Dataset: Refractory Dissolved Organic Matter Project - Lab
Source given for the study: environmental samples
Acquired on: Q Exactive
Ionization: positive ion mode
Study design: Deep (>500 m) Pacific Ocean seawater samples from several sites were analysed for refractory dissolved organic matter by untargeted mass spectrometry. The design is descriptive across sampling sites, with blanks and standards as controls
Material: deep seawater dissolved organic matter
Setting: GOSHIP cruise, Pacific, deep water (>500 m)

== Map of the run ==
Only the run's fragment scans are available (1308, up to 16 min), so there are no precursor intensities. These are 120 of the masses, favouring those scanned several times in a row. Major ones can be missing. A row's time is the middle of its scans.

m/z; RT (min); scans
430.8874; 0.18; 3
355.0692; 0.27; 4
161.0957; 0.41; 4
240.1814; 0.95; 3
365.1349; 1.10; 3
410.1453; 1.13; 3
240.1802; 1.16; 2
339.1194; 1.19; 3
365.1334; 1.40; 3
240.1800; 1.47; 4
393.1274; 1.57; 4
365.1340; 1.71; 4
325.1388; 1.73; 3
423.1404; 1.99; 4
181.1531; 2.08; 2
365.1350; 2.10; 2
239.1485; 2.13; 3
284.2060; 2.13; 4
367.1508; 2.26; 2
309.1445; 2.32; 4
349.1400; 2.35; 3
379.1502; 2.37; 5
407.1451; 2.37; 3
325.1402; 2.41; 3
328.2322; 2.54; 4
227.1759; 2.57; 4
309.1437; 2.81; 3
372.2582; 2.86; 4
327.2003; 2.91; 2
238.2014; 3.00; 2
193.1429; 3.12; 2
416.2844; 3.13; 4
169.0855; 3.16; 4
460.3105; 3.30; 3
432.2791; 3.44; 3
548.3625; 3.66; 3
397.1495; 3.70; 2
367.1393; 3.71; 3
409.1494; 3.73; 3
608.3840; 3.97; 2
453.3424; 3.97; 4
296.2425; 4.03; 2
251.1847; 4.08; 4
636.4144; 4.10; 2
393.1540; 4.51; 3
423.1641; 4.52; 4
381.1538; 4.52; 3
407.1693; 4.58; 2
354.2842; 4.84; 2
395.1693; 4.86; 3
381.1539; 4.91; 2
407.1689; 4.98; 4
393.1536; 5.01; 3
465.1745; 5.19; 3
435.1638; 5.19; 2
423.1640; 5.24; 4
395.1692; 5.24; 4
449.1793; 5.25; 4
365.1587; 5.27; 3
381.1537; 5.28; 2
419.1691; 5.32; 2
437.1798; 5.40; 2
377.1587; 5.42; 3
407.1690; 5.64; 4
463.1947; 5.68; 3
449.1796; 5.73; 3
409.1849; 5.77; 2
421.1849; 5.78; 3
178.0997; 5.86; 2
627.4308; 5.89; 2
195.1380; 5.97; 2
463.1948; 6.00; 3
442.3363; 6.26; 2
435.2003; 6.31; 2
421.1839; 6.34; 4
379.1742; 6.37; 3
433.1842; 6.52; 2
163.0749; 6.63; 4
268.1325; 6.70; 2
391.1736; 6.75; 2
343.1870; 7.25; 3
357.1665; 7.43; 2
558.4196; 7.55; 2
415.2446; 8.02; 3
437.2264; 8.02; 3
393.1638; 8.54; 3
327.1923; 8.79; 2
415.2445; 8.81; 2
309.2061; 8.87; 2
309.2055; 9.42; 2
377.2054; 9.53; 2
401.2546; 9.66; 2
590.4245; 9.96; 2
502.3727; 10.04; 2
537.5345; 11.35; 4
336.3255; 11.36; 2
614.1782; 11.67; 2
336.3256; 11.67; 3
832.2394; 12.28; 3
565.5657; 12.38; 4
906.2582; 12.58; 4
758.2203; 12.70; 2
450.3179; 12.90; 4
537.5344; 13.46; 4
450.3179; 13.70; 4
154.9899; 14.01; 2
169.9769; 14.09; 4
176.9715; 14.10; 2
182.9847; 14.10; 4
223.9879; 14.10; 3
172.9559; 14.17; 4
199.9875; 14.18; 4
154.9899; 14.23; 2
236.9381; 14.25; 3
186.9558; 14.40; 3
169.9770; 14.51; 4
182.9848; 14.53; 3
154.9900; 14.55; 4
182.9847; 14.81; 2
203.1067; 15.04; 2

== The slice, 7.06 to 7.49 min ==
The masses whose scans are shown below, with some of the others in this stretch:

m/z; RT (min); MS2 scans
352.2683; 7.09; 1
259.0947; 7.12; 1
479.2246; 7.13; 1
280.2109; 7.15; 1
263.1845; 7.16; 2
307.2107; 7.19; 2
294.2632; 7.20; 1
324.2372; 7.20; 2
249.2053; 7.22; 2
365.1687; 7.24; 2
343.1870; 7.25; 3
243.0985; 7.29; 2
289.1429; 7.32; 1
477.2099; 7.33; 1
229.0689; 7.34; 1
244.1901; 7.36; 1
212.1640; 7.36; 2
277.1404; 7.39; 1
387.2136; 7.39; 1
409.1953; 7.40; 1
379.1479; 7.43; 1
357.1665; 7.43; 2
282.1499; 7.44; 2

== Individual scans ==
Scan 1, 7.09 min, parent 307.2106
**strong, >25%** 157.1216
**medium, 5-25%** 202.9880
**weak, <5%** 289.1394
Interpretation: Likely formula C15H30O6 ([M+H]+, ion C15H31O6+). This scan alone may not settle the call. (p = 0.85).
Peak formulas, by exact mass: 157.1216 = C9H17O2+
Possible structures for C15H30O6 [M+H]+ (probability): 2-[2-[2-(2-hydroxyethoxy)ethoxy]ethoxy]ethyl heptanoate, CCCCCCC(=O)OCCOCCOCCOCCO (27%); other (73%)

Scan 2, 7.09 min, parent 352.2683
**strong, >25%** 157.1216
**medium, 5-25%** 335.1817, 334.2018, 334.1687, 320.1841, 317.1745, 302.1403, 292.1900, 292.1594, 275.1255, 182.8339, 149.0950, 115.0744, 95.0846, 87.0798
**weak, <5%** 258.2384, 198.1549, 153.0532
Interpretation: Tentative composition C17H38NO6+. (p = 0.68).
Peak formulas, by exact mass: 157.1216 = C9H17O2+; 153.0532 = C8H9O3+; 149.0950 = C10H13O+; 115.0744 = C6H11O2+; 95.0846 = C7H11+; 87.0798 = C5H11O+

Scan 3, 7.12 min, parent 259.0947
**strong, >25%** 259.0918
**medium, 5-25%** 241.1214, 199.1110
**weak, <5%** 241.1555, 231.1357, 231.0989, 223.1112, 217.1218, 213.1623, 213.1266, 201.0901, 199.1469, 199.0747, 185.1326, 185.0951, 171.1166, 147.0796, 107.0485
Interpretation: Tentative composition C13H16NaO4+.

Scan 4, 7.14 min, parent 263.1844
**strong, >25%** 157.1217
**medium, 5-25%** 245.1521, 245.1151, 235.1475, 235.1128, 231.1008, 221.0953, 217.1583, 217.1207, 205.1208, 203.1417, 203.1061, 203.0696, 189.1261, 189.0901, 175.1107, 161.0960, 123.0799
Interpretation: Tentative formulas, best first: C13H27O5+ 0.18. Fragments with one fitting formula: 157.1217 C9H17O2+.

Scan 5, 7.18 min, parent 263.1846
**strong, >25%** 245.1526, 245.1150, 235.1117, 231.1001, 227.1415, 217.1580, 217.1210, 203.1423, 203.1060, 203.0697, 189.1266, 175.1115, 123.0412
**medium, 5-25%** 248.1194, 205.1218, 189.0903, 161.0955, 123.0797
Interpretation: Unknown.

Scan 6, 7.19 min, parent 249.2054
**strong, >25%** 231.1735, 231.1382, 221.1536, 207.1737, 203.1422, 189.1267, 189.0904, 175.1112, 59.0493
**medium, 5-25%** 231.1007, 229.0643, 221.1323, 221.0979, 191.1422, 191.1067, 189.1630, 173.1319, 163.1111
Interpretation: Tentative composition C13H29O4+. This spectrum alone may not be enough to confirm it.

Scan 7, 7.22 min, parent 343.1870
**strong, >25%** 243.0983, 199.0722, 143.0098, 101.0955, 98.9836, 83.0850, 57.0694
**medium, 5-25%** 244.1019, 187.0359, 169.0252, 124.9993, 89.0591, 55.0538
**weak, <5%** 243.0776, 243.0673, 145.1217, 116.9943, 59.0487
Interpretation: Tentatively bis(2-butoxyethyl) 2-hydroxyethyl phosphate, CCCCOCCOP(=O)(OCCO)OCCOCCCC (C14H31O7P, [M+H]+). (p = 0.62). Class: Organic phosphoric acids and derivatives.
Peak formulas, by exact mass: 243.0983 = C8H20O6P+; 199.0722 = C6H16O5P+; 187.0359 = C4H12O6P+; 169.0252 = C4H10O5P+; 143.0098 = C2H8O5P+; 124.9993 = C2H6O4P+; 101.0955 = C6H13O+; 98.9836 = H4O4P+; 89.0591 = C4H9O2+; 83.0850 = C6H11+; 57.0694 = C4H9+; 55.0538 = C4H7+
Possible structures for C14H31O7P [M+H]+ (probability): bis(2-butoxyethyl) 2-hydroxyethyl phosphate, CCCCOCCOP(=O)(OCCO)OCCOCCCC (62%); CCCCOCCOCCOP(=O)(O)OCCOCCCC (in silico) (5%); other (33%)

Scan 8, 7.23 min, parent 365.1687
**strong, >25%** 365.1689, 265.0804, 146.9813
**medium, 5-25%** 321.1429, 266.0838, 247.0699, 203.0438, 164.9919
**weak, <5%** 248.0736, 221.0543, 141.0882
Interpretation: Appears at about the same time as scan 7, and the two masses fit one molecule, C14H31O7P, as [M+H]+ there and [M+Na]+ here. Likely bis(2-butoxyethyl) 2-hydroxyethyl phosphate, CCCCOCCOP(=O)(OCCO)OCCOCCCC (C14H31O7P, [M+Na]+). (p = 0.74). Class: Organic phosphoric acids and derivatives.
Peak formulas, by exact mass: 365.1689 = precursor; 321.1429 = C12H27NaO6P+ (C2H4O lost); 265.0804 = C8H19NaO6P+; 247.0699 = C8H17NaO5P+; 221.0543 = C6H15NaO5P+; 203.0438 = C6H13NaO4P+; 164.9919 = C2H7NaO5P+; 146.9813 = C2H5NaO4P+
Possible structures for C14H31O7P [M+Na]+ (probability): bis(2-butoxyethyl) 2-hydroxyethyl phosphate, CCCCOCCOP(=O)(OCCO)OCCOCCCC (74%); other (26%)

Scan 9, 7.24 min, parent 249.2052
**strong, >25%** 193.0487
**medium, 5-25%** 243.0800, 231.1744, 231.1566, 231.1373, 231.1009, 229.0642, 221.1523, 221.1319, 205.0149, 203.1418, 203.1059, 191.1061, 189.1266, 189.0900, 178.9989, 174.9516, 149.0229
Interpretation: Tentative composition C13H29O4+. This spectrum alone may not be enough to confirm it.

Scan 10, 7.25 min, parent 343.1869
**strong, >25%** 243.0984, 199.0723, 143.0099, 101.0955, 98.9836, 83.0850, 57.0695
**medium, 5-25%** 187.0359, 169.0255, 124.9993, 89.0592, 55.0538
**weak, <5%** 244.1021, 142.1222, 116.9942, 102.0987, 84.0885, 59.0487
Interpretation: Appears at about the same time as scan 8, and the two masses fit one molecule, C14H31O7P, as [M+Na]+ there and [M+H]+ here. Tentatively bis(2-butoxyethyl) 2-hydroxyethyl phosphate, CCCCOCCOP(=O)(OCCO)OCCOCCCC (C14H31O7P, [M+H]+). (p = 0.62). Class: Organic phosphoric acids and derivatives.
Peak formulas, by exact mass: 243.0984 = C8H20O6P+; 199.0723 = C6H16O5P+; 187.0359 = C4H12O6P+; 169.0255 = C4H10O5P+; 143.0099 = C2H8O5P+; 124.9993 = C2H6O4P+; 101.0955 = C6H13O+; 98.9836 = H4O4P+; 89.0592 = C4H9O2+; 83.0850 = C6H11+; 57.0695 = C4H9+; 55.0538 = C4H7+
Possible structures for C14H31O7P [M+H]+ (probability): bis(2-butoxyethyl) 2-hydroxyethyl phosphate, CCCCOCCOP(=O)(OCCO)OCCOCCCC (62%); CCCCOCCOCCOP(=O)(O)OCCOCCCC (in silico) (5%); other (33%)

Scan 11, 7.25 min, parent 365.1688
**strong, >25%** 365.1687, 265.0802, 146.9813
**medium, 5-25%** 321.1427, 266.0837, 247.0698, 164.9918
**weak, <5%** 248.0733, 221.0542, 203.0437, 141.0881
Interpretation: Comes out with scan 7, and the two masses fit one molecule, C14H31O7P, as [M+H]+ there and [M+Na]+ here. Likely bis(2-butoxyethyl) 2-hydroxyethyl phosphate, CCCCOCCOP(=O)(OCCO)OCCOCCCC (C14H31O7P, [M+Na]+). (p = 0.74). Class: Organic phosphoric acids and derivatives.
Peak formulas, by exact mass: 365.1687 = precursor; 321.1427 = C12H27NaO6P+ (C2H4O lost); 265.0802 = C8H19NaO6P+; 247.0698 = C8H17NaO5P+; 221.0542 = C6H15NaO5P+; 203.0437 = C6H13NaO4P+; 164.9918 = C2H7NaO5P+; 146.9813 = C2H5NaO4P+
Possible structures for C14H31O7P [M+Na]+ (probability): bis(2-butoxyethyl) 2-hydroxyethyl phosphate, CCCCOCCOP(=O)(OCCO)OCCOCCCC (74%); other (26%)

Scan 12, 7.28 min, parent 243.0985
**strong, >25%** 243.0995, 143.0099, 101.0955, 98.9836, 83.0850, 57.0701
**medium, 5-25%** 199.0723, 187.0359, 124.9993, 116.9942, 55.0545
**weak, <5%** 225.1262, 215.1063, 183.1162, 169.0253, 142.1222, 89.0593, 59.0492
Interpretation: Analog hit: Bis(2-butoxyethyl) hydrogen phosphate | CCCCOCCOP(=O)(O)OCCOCCCC | [M+H]+ | delta -56.0626 | -C4H8. Likely C8H19O6P, observed as [M+H]+. The scaffold is a hypothesis.
Peak formulas, by exact mass: 243.0995 = precursor; 199.0723 = C6H16O5P+ (C2H4O lost); 187.0359 = C4H12O6P+ (C4H8 lost); 143.0099 = C2H8O5P+; 101.0955 = C6H13O+; 98.9836 = H4O4P+; 83.0850 = C6H11+; 59.0492 = C3H7O+; 57.0701 = C4H9+; 55.0545 = C4H7+

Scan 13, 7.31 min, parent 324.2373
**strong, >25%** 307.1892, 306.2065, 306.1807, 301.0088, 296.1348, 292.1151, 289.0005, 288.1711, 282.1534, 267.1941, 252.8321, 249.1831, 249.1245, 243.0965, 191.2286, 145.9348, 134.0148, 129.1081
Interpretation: Composition C15H34NO6+; not identified further. This ion alone may not settle the call.

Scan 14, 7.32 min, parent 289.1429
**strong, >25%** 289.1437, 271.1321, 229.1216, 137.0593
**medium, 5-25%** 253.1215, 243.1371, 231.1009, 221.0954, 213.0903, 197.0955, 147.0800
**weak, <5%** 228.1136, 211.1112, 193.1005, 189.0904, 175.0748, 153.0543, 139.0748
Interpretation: Tentative composition C17H21O4+. (p = 0.81).
Peak formulas, by exact mass: 289.1437 = precursor; 271.1321 = C17H19O3+ (H2O lost); 253.1215 = C17H17O2+ (2 H2O lost); 243.1371 = C16H19O2+ (CH2O2 lost); 231.1009 = C14H15O3+ (C3H6O lost); 229.1216 = C15H17O2+ (C2H4O2 lost); 228.1136 = C15H16O2+•; 221.0954 = C16H13O+; 213.0903 = C14H13O2+ (C3H8O2 lost); 211.1112 = C15H15O+ (C2H6O3 lost); 197.0955 = C14H13O+ (C3H8O3 lost); 193.1005 = C15H13+; 189.0904 = C12H13O2+; 175.0748 = C11H11O2+; 153.0543 = C8H9O3+; 147.0800 = C10H11O+; 139.0748 = C8H11O2+; 137.0593 = C8H9O2+

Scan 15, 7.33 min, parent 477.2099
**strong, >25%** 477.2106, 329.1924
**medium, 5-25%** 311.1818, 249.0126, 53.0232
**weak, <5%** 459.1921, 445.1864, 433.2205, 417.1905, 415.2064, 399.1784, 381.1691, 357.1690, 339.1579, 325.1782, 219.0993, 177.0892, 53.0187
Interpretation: Composition C25H33O9+; not identified further. This scan alone may not settle the call.

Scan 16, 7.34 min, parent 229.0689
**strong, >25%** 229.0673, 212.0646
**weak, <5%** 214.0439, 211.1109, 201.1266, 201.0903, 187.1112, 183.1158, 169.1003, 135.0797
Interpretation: Likely formula C14H12OS ([M+H]+, ion C14H13OS+). (p = 0.76).
Peak formulas, by exact mass: 229.0673 = precursor; 212.0646 = C14H12S+•
Possible structures for C14H12OS [M+H]+ (probability): 2,8-dimethyldibenzothiophene 5-oxide, Cc1ccc2c(c1)-c1cc(C)ccc1S2=O (16%); 2-methyl-9H-thioxanthene 10-oxide, Cc1ccc2c(c1)Cc1ccccc1S2=O (5%); 2-methylsulfinyl-9H-fluorene, CS(=O)c1ccc2c(c1)Cc1ccccc1-2 (3%); 3,7-dimethyldibenzothiophene 5-oxide, Cc1ccc2c(c1)S(=O)c1cc(C)ccc1-2 (3%); other (73%)

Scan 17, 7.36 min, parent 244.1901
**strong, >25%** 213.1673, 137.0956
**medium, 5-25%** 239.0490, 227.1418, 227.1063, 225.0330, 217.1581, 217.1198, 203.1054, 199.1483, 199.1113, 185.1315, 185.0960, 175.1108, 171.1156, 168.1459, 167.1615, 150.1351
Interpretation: Tentative composition C13H26NO3+. Some main peaks are unassigned, so the spectrum may be mixed.

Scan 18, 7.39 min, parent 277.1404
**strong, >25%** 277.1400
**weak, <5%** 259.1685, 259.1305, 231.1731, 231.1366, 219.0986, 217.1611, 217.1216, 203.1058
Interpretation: Tentative composition C14H22NaO4+.

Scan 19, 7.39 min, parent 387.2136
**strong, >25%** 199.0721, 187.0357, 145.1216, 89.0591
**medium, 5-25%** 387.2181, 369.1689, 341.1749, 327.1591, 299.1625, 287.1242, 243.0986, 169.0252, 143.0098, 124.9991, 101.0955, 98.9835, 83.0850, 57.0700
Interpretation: Tentatively bis[2-(2-butoxyethoxy)ethyl] hydrogen phosphate, CCCCOCCOCCOP(=O)(O)OCCOCCOCCCC (C16H35O8P, [M+H]+). (p = 0.68). Class: Organic phosphoric acids and derivatives.
Peak formulas, by exact mass: 287.1242 = C10H24O7P+; 243.0986 = C8H20O6P+; 199.0721 = C6H16O5P+; 187.0357 = C4H12O6P+; 169.0252 = C4H10O5P+; 145.1216 = C8H17O2+; 143.0098 = C2H8O5P+; 124.9991 = C2H6O4P+; 101.0955 = C6H13O+; 98.9835 = H4O4P+; 89.0591 = C4H9O2+; 83.0850 = C6H11+; 57.0700 = C4H9+
Possible structures for C16H35O8P [M+H]+ (probability): bis[2-(2-butoxyethoxy)ethyl] hydrogen phosphate, CCCCOCCOCCOP(=O)(O)OCCOCCOCCCC (68%); other (32%)

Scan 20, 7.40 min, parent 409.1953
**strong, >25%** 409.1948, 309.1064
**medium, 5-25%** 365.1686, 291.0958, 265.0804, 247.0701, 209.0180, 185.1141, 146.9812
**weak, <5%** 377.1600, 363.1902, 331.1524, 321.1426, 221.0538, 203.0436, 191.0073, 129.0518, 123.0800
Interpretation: Appears at about the same time as scan 19, and together they fit one molecule, C16H35O8P, as [M+H]+ there and [M+Na]+ here. That would make the ion C16H35NaO8P+.
Peak formulas, by exact mass: 409.1948 = precursor; 365.1686 = C14H31NaO7P+ (C2H4O lost); 321.1426 = C12H27NaO6P+ (C4H8O2 lost); 309.1064 = C10H23NaO7P+; 291.0958 = C10H21NaO6P+; 265.0804 = C8H19NaO6P+; 247.0701 = C8H17NaO5P+; 209.0180 = C4H11NaO6P+; 191.0073 = C4H9NaO5P+; 185.1141 = C8H18NaO3+; 146.9812 = C2H5NaO4P+

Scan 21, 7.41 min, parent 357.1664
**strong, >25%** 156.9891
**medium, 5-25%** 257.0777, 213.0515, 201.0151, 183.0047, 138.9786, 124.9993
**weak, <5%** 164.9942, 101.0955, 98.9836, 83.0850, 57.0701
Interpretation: Likely formula C14H29O8P ([M+H]+, ion C14H30O8P+). (p = 0.91).
Peak formulas, by exact mass: 257.0777 = C8H18O7P+; 213.0515 = C6H14O6P+; 201.0151 = C4H10O7P+; 183.0047 = C4H8O6P+; 156.9891 = C2H6O6P+; 138.9786 = C2H4O5P+; 124.9993 = C2H6O4P+; 98.9836 = H4O4P+; 83.0850 = C6H11+; 57.0701 = C4H9+

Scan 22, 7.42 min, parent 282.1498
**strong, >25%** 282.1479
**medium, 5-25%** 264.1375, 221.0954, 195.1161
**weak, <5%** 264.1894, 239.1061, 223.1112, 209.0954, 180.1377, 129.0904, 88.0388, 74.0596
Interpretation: Likely formula C18H19NO2 ([M+H]+, ion C18H20NO2+). (p = 0.86).
Peak formulas, by exact mass: 282.1479 = precursor; 264.1375 = C18H18NO+ (H2O lost); 223.1112 = C16H15O+ (C2H5NO lost); 221.0954 = C16H13O+ (C2H7NO lost); 209.0954 = C15H13O+ (C3H7NO lost); 195.1161 = C15H15+ (C3H5NO2 lost); 129.0904 = C7H13O2+; 88.0388 = C3H6NO2+

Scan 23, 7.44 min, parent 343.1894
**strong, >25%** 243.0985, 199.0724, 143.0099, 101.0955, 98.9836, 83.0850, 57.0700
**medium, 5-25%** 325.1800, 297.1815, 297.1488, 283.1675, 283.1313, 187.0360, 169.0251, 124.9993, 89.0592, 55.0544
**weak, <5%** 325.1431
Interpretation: This mass peaks at the same time as that of scan 8, and together they fit one molecule, C14H31O7P, as [M+Na]+ there and [M+H]+ here. Going by this scan only: Tentative composition C21H27O4+. This spectrum alone may not be enough to confirm it. Some main peaks are unassigned, so the spectrum may be mixed.

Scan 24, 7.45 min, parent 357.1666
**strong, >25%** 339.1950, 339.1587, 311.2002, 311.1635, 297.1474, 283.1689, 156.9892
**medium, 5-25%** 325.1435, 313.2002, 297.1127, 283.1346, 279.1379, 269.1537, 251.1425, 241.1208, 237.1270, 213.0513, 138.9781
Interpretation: Tentative composition C19H26NaO5+.

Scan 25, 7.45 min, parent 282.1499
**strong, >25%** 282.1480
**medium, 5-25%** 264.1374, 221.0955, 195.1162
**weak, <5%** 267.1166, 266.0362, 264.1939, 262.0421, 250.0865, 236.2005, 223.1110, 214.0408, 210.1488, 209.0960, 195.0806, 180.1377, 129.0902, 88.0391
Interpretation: Fragments with one fitting formula: 129.0902 C7H13O2+, 88.0391 C3H6NO2+.

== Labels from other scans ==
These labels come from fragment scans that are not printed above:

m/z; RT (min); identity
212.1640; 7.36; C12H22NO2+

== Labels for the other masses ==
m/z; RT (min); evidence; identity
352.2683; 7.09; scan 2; tentatively C17H38NO6+
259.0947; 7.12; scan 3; tentatively C13H16NaO4+
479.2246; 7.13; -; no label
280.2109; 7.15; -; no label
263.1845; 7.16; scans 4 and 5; no label
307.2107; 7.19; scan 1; probably C15H30O6 [M+H]+
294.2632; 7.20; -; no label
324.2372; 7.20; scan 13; probably C15H34NO6+
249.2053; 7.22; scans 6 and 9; tentatively C13H29O4+
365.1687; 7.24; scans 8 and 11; likely bis(2-butoxyethyl) 2-hydroxyethyl phosphate, C14H31O7P [M+Na]+, usually a lab contaminant
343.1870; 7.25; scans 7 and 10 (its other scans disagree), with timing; probably [M+H]+ of the molecule that gives 365.1687 (likely bis(2-butoxyethyl) 2-hydroxyethyl phosphate), usually a lab contaminant
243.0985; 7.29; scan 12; probably C8H19O6P [M+H]+
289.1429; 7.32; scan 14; tentatively C17H21O4+
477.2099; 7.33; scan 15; probably C25H33O9+
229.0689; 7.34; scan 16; probably C14H12OS [M+H]+
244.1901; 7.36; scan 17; tentatively C13H26NO3+ (the spectrum may be mixed)
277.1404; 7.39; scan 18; tentatively C14H22NaO4+
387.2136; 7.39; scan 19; tentatively bis[2-(2-butoxyethoxy)ethyl] hydrogen phosphate, C16H35O8P [M+H]+, usually a lab contaminant
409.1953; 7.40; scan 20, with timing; probably [M+Na]+ of the molecule that gives 387.2136 (C16H35O8P), usually a lab contaminant
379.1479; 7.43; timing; probably [M+Na]+ of the molecule that gives 357.1665 (C14H29O8P)
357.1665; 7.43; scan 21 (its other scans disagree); probably C14H29O8P [M+H]+
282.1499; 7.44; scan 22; probably C18H19NO2 [M+H]+

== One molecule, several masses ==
- At 7.24 min, 2 masses probably come from one molecule, likely bis(2-butoxyethyl) 2-hydroxyethyl phosphate (C14H31O7P), usually a lab contaminant: 365.1687 [M+Na]+ and 343.1870 [M+H]+.
- At 7.39 min, 2 masses probably come from one molecule, tentatively bis[2-(2-butoxyethoxy)ethyl] hydrogen phosphate (C16H35O8P), usually a lab contaminant: 387.2136 [M+H]+ and 409.1953 [M+Na]+.
- At 7.43 min, 2 masses probably come from one molecule, C14H29O8P: 357.1665 [M+H]+ and 379.1479 [M+Na]+.